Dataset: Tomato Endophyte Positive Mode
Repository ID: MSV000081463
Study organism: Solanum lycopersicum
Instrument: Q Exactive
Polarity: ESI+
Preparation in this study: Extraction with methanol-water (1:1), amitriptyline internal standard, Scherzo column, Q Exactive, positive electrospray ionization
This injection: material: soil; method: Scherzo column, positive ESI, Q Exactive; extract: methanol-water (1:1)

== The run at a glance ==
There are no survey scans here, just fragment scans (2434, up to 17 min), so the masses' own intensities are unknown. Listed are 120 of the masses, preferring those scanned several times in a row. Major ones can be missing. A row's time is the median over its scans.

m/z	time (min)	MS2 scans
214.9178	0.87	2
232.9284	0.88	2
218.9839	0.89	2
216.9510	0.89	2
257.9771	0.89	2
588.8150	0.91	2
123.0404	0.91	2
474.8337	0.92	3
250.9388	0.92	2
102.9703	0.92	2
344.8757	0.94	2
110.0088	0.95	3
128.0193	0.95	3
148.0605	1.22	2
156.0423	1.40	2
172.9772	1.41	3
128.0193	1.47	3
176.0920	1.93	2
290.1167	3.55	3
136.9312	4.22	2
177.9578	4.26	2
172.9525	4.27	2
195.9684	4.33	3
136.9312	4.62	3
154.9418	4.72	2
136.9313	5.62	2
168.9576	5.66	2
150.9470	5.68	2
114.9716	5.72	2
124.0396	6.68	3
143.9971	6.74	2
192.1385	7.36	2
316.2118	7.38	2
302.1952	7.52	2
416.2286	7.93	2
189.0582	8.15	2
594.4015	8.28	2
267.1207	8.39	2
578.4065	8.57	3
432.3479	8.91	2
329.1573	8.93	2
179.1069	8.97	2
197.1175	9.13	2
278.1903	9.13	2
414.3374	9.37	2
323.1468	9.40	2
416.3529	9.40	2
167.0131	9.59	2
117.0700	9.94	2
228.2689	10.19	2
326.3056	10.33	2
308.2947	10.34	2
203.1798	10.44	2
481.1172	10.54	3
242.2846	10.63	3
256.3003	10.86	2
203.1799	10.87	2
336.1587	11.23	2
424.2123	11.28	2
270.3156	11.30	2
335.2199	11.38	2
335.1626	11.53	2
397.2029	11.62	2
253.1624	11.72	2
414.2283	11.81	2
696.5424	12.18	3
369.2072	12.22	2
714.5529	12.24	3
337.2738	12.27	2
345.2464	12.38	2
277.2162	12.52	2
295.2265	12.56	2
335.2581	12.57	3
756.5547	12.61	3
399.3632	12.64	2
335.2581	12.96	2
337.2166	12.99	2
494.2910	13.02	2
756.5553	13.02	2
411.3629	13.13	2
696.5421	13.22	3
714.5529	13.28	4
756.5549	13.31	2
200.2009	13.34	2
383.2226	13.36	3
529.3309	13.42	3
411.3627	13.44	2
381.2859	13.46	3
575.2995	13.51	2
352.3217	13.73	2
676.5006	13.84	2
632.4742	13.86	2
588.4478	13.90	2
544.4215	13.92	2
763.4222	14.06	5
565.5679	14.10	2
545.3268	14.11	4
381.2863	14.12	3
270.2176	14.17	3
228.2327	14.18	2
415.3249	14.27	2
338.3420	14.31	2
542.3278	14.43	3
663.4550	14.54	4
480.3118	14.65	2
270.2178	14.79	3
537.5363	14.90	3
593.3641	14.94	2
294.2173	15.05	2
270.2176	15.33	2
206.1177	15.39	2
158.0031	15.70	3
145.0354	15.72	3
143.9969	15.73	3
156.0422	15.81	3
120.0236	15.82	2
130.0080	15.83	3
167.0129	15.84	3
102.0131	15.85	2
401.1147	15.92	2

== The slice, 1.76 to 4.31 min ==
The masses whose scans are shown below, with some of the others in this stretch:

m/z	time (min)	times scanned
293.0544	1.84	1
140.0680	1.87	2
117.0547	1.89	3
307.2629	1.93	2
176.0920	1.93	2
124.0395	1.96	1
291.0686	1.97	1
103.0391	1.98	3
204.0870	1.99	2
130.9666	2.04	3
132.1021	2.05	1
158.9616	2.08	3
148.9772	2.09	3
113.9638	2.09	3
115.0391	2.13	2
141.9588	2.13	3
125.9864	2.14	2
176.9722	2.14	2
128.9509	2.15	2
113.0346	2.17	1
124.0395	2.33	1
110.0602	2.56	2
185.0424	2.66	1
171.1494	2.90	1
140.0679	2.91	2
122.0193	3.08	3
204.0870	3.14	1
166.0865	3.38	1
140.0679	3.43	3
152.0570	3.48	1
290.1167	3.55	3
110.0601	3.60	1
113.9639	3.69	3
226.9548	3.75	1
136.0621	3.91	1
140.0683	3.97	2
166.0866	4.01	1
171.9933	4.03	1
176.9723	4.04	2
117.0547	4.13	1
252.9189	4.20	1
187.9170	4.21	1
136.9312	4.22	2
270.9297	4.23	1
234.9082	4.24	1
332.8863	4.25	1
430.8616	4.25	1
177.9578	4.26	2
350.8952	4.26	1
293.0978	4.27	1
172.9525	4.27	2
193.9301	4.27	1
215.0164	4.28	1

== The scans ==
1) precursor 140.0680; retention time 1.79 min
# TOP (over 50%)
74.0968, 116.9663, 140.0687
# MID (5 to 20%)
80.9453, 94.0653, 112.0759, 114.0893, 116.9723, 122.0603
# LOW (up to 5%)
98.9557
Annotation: Reads as inorganic or metal-containing ion. A better scan would help confirm this.

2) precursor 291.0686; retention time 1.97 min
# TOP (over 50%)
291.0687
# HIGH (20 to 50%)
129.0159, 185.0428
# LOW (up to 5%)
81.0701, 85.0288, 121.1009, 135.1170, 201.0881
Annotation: Assigned product ions: 185.0428 C6H10NaO5+, 129.0159 C3H6NaO4+. Likely formula C9H16O9 ([M+Na]+, ion C9H16NaO9+).
Possible structures for C9H16O9 [M+Na]+ (probability): 2-(beta-mannosyl)-glyceric acid, O=C(O)C(CO)OC1OC(CO)C(O)C(O)C1O, p=0.16; beta-mannosylglycerate, O=C(OC1OC(CO)C(O)C(O)C1O)C(O)CO, p=0.04; something else, p=0.80

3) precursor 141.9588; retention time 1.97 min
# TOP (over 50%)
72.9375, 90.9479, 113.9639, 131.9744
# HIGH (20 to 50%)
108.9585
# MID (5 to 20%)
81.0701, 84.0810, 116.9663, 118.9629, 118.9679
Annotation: Reads as inorganic or metal-containing ion.

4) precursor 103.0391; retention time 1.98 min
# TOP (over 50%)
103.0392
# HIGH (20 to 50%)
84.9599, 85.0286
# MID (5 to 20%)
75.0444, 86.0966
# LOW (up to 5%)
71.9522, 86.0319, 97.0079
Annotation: Precursor loses H2O to 85.0286, CO to 75.0444. Fragments with one fitting formula: 85.0286 C4H5O2+, 75.0444 C3H7O2+.

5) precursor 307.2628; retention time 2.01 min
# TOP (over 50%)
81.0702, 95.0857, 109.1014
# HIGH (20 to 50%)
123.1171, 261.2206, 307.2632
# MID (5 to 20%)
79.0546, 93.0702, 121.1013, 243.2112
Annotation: Fragment formulas: 95.0857 C7H11+, 81.0702 C6H9+. Likely formula C20H34O2 ([M+H]+, ion C20H35O2+).

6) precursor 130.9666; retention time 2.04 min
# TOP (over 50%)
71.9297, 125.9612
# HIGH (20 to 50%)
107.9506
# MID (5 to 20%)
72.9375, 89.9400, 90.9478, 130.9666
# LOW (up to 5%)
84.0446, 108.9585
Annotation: Reads as inorganic or metal-containing ion.

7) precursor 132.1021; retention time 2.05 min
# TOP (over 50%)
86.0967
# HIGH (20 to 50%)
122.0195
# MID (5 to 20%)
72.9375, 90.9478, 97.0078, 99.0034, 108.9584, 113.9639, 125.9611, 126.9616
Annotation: [M+H]+ of C6H13NO2; a weak lead is Leucine, CC(C)CC(N)C(=O)O or something close to it.

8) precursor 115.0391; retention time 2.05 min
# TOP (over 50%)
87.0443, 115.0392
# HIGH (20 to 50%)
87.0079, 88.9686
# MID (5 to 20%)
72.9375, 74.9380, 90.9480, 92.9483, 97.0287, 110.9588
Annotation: Fragment formulas: 97.0287 C5H5O2+, 87.0443 C4H7O2+, 87.0079 C3H3O3+. Likely formula C5H6O3 ([M+H]+, ion C5H7O3+).
Possible structures for C5H6O3 [M+H]+ (probability): 4-hydroxy-2,3-dihydropyran-6-one, O=C1C=C(O)CCO1, p=0.12; 2,3-dihydro-1,4-dioxepin-5-one, O=C1C=COCCO1, p=0.06; CC1=C(O)C(=O)CO1, p=0.05; something else, p=0.77

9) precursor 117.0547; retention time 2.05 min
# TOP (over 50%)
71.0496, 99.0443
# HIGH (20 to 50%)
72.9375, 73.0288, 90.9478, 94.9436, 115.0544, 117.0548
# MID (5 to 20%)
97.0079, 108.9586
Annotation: Assigned ions: 99.0443 C5H7O2+, 73.0288 C3H5O2+, 71.0496 C4H7O+. Likely formula C5H8O3 ([M+H]+, ion C5H9O3+).

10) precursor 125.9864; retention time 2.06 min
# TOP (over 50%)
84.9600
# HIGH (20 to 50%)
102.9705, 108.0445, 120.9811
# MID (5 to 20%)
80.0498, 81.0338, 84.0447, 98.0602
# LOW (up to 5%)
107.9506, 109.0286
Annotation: Probably not a sample metabolite as such: calcium adduct ion, CaC3H4NO2+.

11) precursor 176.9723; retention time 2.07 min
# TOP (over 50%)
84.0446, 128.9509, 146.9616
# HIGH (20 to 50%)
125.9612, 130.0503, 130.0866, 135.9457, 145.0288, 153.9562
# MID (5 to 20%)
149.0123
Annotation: Probably not a sample metabolite as such: iron adduct ion, FeC3H7NO4+.

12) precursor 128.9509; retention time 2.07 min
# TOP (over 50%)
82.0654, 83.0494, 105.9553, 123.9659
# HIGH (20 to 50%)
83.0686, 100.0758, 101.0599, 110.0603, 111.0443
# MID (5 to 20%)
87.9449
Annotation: No confident match or formula.

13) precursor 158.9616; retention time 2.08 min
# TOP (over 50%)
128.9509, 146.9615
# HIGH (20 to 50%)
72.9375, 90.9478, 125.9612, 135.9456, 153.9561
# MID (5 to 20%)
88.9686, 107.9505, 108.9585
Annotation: Reads as salt cluster ion.

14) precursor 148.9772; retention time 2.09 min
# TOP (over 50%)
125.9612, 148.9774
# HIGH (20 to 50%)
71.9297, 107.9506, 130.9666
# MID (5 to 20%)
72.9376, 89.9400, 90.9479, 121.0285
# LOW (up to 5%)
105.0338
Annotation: Probably not a sample metabolite as such: iron adduct ion, FeC2H7NO3+.

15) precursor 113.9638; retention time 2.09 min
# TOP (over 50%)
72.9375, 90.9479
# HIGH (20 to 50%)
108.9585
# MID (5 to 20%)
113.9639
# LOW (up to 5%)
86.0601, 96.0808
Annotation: Probably not a sample metabolite as such: iron adduct ion, FeC2H4NO+.

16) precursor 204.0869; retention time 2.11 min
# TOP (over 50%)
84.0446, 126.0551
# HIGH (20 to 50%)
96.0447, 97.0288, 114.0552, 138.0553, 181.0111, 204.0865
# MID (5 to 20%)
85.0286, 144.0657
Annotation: Assigned product ions: 138.0553 C7H8NO2+, 126.0551 C6H8NO2+, 84.0446 C4H6NO+. Likely N-acetylglucosamine, CC(=O)NC1C(O)OC(CO)C(O)C1O or a close isomer (C8H15NO6, [M+H-H2O]+). Class: Organooxygen compounds.
Possible structures for C8H15NO6 [M+H-H2O]+ (probability): N-acetylglucosamine, CC(=O)NC1C(O)OC(CO)C(O)C1O, p=0.44; N-Acetyl-D-Mannosamine, CC(=O)NC(C=O)C(O)C(O)C(O)CO, p=0.05; something else, p=0.51

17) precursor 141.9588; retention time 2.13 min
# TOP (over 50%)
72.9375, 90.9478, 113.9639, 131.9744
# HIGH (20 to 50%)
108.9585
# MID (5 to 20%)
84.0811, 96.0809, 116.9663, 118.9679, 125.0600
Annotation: Reads as inorganic or metal-containing ion.

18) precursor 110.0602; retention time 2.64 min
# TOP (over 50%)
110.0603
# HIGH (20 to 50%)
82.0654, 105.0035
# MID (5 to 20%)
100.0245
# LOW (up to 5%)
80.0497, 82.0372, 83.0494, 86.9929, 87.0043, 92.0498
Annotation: Fragments: 92.0498 C6H6N+, 83.0494 C5H7O+, 82.0654 C5H8N+, 80.0497 C5H6N+. Composition C6H8NO+; not identified further.

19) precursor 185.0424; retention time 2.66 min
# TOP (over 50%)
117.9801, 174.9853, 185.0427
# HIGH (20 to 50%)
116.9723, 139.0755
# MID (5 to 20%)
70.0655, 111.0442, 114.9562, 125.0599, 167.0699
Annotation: Unknown.

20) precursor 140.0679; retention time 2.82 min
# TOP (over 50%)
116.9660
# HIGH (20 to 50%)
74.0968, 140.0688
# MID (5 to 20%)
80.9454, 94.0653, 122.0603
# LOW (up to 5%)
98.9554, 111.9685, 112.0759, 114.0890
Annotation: Reads as inorganic or metal-containing ion. A better scan would help confirm this.

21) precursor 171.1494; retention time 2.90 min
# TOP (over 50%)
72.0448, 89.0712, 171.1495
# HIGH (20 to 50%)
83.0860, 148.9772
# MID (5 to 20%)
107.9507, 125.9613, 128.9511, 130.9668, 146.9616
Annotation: Peaks explained: 89.0712 C3H9N2O+, 72.0448 C3H6NO+. Likely formula C9H18N2O ([M+H]+, ion C9H19N2O+).
Possible structures for C9H18N2O [M+H]+ (probability): 3-Cyclohexyl-1,1-dimethylurea, CN(C)C(=O)NC1CCCCC1, p=0.27; something else, p=0.73

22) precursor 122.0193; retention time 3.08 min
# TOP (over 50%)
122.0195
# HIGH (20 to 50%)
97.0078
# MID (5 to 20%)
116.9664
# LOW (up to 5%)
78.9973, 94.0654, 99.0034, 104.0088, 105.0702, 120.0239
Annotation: No annotation.

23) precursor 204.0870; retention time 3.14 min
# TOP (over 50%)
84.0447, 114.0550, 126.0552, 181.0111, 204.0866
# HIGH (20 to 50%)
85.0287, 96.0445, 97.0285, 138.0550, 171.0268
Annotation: Fragment formulas: 126.0552 C6H8NO2+, 114.0550 C5H8NO2+, 97.0285 C5H5O2+, 84.0447 C4H6NO+. Likely N-acetylglucosamine, CC(=O)NC1C(O)OC(CO)C(O)C1O or a close isomer (C8H15NO6, [M+H-H2O]+).
Possible structures (probability): N-acetylglucosamine, CC(=O)NC1C(O)OC(CO)C(O)C1O as [M+H-H2O]+, p=0.38; N-Acetyl-D-Mannosamine, CC(=O)NC(C=O)C(O)C(O)C(O)CO as [M+H-H2O]+, p=0.08; CC1=NC2C(O1)OC(CO)C(O)C2O as [M+H]+, p=0.05; CC(=O)NC1C(O)C(O)OC(CO)C1O as [M+H-H2O]+, p=0.03; something else, p=0.46

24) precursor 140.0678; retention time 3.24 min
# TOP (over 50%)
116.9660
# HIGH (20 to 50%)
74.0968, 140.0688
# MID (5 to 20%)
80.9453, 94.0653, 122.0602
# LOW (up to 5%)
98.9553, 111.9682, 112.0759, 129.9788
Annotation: Reads as inorganic or metal-containing ion. A better scan would help confirm this.

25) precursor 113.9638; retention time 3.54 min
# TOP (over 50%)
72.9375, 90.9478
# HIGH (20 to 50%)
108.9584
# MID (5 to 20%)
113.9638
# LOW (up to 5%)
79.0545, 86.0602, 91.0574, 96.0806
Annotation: Probably not a sample metabolite as such: iron adduct ion, FeC2H4NO+.

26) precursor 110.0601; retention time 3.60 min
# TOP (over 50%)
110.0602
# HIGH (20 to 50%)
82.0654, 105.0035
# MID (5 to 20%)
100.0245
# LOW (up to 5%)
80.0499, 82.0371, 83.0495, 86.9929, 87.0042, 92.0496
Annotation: Fragment formulas: 82.0654 C5H8N+, 80.0499 C5H6N+. Composition C6H8NO+; not identified further.

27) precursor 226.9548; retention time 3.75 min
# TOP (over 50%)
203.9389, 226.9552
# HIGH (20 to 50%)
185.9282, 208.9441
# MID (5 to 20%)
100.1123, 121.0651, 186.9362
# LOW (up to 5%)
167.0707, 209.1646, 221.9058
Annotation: Reads as inorganic or metal-containing ion.

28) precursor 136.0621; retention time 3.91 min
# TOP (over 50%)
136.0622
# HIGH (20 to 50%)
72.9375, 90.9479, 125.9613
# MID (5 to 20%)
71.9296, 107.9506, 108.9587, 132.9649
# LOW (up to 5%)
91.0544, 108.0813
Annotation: Best ion formula, uncertain: C5H6N5+.

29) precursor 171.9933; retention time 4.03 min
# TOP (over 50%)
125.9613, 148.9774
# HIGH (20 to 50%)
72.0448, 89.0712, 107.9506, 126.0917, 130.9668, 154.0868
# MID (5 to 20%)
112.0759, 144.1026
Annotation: Probably not a sample metabolite as such: iron adduct ion, FeC4H8N2O2+.

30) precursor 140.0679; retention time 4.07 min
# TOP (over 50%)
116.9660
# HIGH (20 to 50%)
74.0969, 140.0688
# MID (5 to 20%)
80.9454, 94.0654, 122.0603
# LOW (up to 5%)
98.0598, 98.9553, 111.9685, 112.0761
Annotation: Reads as inorganic or metal-containing ion. A better scan would help confirm this.

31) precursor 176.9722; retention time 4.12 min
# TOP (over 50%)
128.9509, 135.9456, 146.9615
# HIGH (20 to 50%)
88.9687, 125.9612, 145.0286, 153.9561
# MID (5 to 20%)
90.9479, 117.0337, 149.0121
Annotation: Reads as inorganic or metal-containing ion.

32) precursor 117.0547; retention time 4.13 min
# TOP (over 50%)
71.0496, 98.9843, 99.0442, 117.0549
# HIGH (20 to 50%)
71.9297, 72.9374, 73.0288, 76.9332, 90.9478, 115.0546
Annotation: Fragments: 99.0442 C5H7O2+, 71.0496 C4H7O+. Likely formula C5H8O3 ([M+H]+, ion C5H9O3+).

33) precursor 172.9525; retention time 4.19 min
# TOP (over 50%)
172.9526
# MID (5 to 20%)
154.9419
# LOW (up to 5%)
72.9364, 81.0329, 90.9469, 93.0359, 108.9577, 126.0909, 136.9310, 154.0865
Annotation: Probably not a sample metabolite as such: iron adduct ion, FeC2H3N3O3+.

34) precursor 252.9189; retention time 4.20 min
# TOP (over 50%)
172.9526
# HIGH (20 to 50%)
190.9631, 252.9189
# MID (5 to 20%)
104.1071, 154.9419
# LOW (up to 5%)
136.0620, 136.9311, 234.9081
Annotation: Reads as inorganic or metal-containing ion.

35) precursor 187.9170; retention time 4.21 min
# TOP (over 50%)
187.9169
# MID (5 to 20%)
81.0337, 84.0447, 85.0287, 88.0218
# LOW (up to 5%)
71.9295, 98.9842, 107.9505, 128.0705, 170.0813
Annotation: Precursor loses HPO3 to 107.9505.

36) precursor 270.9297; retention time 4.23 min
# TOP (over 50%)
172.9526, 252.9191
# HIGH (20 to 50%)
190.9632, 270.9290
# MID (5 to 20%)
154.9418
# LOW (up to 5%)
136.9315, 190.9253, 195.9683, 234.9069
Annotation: Reads as inorganic or metal-containing ion.

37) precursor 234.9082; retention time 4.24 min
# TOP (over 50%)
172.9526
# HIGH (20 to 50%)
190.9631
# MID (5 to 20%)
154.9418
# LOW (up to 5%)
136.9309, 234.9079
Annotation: Reads as inorganic or metal-containing ion.

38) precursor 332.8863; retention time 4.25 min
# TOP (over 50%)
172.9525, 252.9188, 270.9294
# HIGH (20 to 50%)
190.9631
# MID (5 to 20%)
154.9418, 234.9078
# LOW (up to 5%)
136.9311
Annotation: Reads as inorganic or metal-containing ion.

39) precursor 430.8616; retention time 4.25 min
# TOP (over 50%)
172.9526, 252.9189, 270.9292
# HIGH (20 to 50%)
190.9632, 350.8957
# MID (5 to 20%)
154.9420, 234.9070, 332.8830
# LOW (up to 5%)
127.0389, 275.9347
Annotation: Reads as inorganic or metal-containing ion.

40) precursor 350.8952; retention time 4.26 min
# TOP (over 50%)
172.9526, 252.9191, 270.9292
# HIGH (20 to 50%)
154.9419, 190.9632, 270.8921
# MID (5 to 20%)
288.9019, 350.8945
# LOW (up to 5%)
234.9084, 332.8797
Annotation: Reads as inorganic or metal-containing ion.

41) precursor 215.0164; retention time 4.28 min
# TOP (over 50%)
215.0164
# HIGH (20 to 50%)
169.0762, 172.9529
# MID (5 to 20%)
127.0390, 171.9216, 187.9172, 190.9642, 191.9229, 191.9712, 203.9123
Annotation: Reads as inorganic or metal-containing ion.

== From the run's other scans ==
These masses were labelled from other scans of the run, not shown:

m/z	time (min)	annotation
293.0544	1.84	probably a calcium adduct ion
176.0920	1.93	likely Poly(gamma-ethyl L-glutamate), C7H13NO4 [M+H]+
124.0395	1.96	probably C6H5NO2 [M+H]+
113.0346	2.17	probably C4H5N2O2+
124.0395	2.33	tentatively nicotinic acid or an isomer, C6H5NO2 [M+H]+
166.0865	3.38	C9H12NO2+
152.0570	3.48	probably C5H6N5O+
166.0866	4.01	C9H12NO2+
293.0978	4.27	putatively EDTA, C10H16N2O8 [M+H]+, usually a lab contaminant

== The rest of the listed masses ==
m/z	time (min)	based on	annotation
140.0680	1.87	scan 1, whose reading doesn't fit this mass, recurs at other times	unknown (perhaps background, or a peak's tail)
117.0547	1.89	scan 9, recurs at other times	probably C5H8O3 [M+H]+ (perhaps background, or a peak's tail)
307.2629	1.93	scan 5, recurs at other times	probably C20H34O2 [M+H]+ (perhaps background, or a peak's tail)
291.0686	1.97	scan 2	probably C9H16O9 [M+Na]+
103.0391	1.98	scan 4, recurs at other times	unknown (perhaps background, or a peak's tail)
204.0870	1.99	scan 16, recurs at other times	likely N-acetylglucosamine or an isomer, C8H15NO6 [M+H-H2O]+ (perhaps background, or a peak's tail)
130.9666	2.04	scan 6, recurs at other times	probably an inorganic or metal-containing ion (perhaps background, or a peak's tail)
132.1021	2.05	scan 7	tentatively Leucine or an isomer, C6H13NO2 [M+H]+
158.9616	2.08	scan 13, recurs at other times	probably a salt cluster ion (perhaps background, or a peak's tail)
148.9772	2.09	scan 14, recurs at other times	probably an iron adduct ion (perhaps background, or a peak's tail)
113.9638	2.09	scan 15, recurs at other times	probably an iron adduct ion (perhaps background, or a peak's tail)
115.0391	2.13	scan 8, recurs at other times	probably C5H6O3 [M+H]+ (perhaps background, or a peak's tail)
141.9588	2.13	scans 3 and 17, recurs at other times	probably an inorganic or metal-containing ion (perhaps background, or a peak's tail)
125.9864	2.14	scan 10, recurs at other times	probably a calcium adduct ion (perhaps background, or a peak's tail)
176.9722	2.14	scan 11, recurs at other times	probably an iron adduct ion (perhaps background, or a peak's tail)
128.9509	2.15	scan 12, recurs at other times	unknown (perhaps background, or a peak's tail)
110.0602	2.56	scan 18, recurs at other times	probably C6H8NO+ (perhaps background, or a peak's tail)
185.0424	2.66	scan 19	unknown
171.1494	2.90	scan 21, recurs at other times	probably C9H18N2O [M+H]+ (perhaps background, or a peak's tail)
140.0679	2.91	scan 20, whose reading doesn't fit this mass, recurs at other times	unknown (perhaps background, or a peak's tail)
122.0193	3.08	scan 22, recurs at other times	unknown (perhaps background, or a peak's tail)
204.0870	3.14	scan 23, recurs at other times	likely N-acetylglucosamine or an isomer, C8H15NO6 [M+H-H2O]+ (perhaps background, or a peak's tail)
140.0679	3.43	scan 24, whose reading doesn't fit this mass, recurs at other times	unknown (perhaps background, or a peak's tail)
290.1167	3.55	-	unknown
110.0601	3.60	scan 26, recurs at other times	probably C6H8NO+ (perhaps background, or a peak's tail)
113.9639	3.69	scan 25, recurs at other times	probably an iron adduct ion (perhaps background, or a peak's tail)
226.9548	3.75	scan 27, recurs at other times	probably an inorganic or metal-containing ion (perhaps background, or a peak's tail)
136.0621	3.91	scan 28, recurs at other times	tentatively C5H6N5+ (perhaps background, or a peak's tail)
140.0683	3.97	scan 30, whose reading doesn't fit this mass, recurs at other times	unknown (perhaps background, or a peak's tail)
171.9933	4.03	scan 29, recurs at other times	probably an iron adduct ion (perhaps background, or a peak's tail)
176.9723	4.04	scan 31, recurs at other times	probably an inorganic or metal-containing ion (perhaps background, or a peak's tail)
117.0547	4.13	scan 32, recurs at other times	probably C5H8O3 [M+H]+ (perhaps background, or a peak's tail)
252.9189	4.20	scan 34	probably an inorganic or metal-containing ion
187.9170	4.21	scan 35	unknown
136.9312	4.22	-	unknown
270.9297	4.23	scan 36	probably an inorganic or metal-containing ion
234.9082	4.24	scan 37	probably an inorganic or metal-containing ion
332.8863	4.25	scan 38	probably an inorganic or metal-containing ion
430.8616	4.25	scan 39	probably an inorganic or metal-containing ion
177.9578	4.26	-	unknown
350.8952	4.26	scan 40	probably an inorganic or metal-containing ion
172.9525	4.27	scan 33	probably an iron adduct ion
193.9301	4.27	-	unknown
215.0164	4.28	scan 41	probably an inorganic or metal-containing ion